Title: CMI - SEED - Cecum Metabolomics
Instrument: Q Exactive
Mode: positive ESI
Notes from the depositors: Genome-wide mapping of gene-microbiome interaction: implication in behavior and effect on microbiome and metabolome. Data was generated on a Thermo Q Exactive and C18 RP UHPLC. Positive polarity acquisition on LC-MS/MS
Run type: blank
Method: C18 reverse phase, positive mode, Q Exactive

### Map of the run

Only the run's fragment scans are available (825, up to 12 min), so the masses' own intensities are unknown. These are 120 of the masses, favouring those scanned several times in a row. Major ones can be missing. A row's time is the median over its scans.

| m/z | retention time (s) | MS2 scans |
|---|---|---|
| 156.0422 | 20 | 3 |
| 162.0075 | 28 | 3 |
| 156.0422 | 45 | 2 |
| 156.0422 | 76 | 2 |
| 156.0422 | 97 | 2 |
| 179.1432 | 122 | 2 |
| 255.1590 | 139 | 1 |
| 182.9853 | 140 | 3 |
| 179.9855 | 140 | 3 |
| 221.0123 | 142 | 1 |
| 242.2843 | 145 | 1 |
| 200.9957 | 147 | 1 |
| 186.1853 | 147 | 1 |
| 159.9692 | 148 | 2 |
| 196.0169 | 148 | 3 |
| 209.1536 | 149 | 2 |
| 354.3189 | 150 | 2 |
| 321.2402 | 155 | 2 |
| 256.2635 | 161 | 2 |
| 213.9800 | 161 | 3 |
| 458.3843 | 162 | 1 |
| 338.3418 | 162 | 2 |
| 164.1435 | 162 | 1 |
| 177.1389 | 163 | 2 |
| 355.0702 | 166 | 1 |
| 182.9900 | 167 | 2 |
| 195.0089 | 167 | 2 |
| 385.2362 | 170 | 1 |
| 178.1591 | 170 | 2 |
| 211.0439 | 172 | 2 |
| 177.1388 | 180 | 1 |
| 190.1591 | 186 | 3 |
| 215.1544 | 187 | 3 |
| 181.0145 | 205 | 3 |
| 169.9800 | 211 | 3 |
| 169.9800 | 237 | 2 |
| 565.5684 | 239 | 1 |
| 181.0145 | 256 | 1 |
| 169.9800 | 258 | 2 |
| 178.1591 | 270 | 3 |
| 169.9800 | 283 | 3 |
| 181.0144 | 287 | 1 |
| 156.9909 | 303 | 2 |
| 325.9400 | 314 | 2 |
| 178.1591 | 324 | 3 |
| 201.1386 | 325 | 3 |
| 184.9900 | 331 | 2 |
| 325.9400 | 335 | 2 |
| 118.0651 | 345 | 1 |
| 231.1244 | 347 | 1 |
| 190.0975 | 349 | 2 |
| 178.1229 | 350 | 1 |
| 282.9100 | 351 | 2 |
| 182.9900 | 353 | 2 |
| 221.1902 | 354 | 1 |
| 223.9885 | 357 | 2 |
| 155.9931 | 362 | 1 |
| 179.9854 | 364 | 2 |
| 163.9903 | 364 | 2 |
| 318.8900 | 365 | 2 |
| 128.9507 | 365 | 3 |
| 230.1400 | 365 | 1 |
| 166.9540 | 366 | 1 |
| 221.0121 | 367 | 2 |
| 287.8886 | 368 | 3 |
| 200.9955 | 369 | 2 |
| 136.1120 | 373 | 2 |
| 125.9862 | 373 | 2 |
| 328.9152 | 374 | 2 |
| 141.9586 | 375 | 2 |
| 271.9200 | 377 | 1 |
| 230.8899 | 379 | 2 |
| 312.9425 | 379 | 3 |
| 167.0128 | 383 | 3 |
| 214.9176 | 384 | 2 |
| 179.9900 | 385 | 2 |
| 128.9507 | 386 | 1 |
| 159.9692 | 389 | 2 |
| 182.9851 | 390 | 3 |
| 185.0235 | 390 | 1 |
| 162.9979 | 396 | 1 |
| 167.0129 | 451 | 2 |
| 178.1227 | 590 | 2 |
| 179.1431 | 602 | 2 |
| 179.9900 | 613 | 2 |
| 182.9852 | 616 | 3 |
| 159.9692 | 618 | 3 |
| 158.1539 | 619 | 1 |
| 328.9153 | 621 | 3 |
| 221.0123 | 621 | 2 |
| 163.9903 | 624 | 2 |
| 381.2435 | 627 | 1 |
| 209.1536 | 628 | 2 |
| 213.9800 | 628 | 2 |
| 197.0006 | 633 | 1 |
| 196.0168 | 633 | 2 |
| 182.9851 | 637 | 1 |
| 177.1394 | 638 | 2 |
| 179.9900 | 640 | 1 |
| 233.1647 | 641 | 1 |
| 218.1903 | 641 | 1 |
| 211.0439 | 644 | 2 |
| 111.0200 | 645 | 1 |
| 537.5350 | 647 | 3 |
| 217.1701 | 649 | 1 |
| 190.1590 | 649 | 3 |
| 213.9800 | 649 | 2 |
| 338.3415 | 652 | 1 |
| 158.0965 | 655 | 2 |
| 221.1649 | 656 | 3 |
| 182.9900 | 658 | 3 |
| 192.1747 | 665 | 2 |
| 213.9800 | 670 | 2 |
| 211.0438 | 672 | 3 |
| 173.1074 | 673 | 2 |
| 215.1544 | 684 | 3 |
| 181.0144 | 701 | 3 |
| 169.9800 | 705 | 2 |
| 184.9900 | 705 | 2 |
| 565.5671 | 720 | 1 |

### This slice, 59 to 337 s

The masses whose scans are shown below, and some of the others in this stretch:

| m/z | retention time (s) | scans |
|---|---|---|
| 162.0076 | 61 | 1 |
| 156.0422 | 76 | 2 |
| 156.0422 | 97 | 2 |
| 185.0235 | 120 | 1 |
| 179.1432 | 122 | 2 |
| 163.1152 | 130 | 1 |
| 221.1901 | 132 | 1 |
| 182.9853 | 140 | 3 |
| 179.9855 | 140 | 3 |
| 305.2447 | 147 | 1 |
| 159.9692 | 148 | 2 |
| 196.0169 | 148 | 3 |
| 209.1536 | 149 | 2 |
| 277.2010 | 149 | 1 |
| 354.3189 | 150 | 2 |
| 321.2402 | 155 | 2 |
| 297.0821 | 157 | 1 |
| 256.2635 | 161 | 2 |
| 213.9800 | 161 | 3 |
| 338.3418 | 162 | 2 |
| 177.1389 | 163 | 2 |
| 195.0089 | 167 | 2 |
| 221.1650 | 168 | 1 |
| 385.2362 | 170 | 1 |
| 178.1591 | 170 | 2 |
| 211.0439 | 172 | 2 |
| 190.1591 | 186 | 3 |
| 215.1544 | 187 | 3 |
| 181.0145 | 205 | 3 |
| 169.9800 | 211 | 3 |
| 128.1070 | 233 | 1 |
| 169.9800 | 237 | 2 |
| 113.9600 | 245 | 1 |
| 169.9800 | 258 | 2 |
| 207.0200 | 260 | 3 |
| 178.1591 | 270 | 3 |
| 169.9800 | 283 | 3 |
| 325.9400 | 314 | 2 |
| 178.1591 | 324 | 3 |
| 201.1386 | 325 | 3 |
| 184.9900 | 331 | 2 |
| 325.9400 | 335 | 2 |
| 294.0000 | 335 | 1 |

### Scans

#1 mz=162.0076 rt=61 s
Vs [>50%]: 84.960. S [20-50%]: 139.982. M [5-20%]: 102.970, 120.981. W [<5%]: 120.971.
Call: Likely inorganic or metal-containing ion. Confidence 0.80.

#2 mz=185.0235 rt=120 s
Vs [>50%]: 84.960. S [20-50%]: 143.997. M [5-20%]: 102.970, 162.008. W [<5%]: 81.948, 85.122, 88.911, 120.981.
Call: Likely calcium adduct ion: CaC5H9N2O3+. Confidence 0.93.

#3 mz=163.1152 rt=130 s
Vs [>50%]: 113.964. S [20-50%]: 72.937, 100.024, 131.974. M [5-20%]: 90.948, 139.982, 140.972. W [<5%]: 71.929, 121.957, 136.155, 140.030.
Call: Best ion formula, uncertain: C8H19OS+. This scan alone may not settle the call. Much of the strong signal is not assigned to this ion.

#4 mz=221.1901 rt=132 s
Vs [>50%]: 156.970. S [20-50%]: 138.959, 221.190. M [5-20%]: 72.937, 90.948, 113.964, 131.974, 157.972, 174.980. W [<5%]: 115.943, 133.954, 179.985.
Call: Likely inorganic or metal-containing ion. Confidence 0.80.

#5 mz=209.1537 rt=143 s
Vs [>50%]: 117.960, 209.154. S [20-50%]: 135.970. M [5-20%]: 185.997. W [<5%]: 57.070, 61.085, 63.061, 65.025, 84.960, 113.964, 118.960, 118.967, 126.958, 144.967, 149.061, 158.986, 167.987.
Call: Best ion formula, uncertain: C13H21O2+. This scan alone may not settle the call.

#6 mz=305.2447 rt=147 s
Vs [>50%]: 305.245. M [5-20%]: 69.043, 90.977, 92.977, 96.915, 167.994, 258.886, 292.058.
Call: Ion formula C18H34NaO2+; adduct and structure open. Another ion of the same compound would help confirm this.

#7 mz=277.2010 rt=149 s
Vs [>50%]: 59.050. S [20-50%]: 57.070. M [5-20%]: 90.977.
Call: Best ion formula, uncertain: C14H29O5+. Confidence 0.83.
Peaks: 57.070 C4H9+ | 59.050 C3H7O+

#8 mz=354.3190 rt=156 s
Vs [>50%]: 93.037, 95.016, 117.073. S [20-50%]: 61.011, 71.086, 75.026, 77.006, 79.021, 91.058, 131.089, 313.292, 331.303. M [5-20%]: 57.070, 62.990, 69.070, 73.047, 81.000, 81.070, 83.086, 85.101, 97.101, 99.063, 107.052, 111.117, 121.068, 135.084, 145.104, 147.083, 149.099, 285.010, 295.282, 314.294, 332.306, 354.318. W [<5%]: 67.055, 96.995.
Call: No formula scored well. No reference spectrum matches.

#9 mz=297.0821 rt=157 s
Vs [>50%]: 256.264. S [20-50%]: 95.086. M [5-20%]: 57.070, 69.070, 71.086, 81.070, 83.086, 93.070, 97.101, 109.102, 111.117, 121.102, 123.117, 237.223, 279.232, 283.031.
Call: No formula scored well. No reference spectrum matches.

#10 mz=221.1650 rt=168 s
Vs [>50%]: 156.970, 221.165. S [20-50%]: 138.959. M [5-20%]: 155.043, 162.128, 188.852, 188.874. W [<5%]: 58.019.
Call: Likely inorganic or metal-containing ion. This scan alone may not settle the call. Confidence 0.78.

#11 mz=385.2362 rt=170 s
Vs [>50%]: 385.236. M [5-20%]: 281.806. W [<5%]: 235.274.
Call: Ion formula C24H33O4+; adduct and structure open. This scan alone may not settle the call.

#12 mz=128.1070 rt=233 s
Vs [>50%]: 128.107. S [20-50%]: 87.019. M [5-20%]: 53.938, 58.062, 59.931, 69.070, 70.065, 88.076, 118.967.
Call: Ion formula C7H14NO+; adduct and structure open.

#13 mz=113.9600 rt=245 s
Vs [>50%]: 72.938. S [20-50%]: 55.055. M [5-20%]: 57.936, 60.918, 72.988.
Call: Likely inorganic or metal-containing ion. Confidence 0.65.

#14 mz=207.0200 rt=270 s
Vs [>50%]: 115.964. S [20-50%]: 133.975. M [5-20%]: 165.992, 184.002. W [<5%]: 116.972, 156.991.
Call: Likely inorganic or metal-containing ion. This scan alone may not settle the call. Confidence 0.78.

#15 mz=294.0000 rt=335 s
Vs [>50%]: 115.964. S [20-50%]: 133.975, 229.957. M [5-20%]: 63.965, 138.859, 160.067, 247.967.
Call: Likely inorganic or metal-containing ion. Confidence 0.80.

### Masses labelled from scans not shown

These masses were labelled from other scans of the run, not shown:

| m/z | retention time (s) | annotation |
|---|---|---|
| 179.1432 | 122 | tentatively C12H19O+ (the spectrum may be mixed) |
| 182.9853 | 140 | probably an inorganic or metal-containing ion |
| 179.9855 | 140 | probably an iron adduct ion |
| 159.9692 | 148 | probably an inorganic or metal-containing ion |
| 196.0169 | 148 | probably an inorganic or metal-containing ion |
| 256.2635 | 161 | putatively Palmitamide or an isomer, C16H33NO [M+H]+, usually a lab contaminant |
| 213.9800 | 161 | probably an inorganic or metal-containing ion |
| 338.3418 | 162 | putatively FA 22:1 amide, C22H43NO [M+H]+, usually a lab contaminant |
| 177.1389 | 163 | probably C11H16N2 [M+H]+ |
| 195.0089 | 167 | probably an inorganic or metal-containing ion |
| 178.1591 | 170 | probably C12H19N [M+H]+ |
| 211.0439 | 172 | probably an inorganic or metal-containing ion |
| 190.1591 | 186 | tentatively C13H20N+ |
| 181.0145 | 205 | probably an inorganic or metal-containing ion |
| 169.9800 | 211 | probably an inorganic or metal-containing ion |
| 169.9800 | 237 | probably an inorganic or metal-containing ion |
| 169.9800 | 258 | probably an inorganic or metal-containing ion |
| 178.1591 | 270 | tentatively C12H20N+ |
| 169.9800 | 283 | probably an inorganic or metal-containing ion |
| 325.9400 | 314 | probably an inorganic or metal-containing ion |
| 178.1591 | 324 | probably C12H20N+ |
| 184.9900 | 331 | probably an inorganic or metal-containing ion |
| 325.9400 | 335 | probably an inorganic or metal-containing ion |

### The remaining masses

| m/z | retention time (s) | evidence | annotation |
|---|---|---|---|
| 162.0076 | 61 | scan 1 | probably an inorganic or metal-containing ion |
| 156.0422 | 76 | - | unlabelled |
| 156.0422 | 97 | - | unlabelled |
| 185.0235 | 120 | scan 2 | probably a calcium adduct ion |
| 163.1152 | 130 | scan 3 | tentatively C8H19OS+ (the spectrum may be mixed) |
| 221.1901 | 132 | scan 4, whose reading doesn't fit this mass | unlabelled |
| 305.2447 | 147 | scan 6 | probably C18H34NaO2+ |
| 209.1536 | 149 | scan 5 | tentatively C13H21O2+ |
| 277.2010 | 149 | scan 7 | tentatively C14H29O5+ |
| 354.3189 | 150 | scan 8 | unlabelled |
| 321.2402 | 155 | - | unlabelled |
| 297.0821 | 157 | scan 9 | unlabelled |
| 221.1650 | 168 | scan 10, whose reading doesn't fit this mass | unlabelled |
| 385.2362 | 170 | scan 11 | probably C24H33O4+ |
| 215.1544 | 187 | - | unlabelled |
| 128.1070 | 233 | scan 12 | probably C7H14NO+ |
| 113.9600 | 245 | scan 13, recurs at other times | probably an inorganic or metal-containing ion (perhaps background, or a peak's tail) |
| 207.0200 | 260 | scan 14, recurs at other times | probably an inorganic or metal-containing ion (perhaps background, or a peak's tail) |
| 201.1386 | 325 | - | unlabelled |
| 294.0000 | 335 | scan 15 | probably an inorganic or metal-containing ion |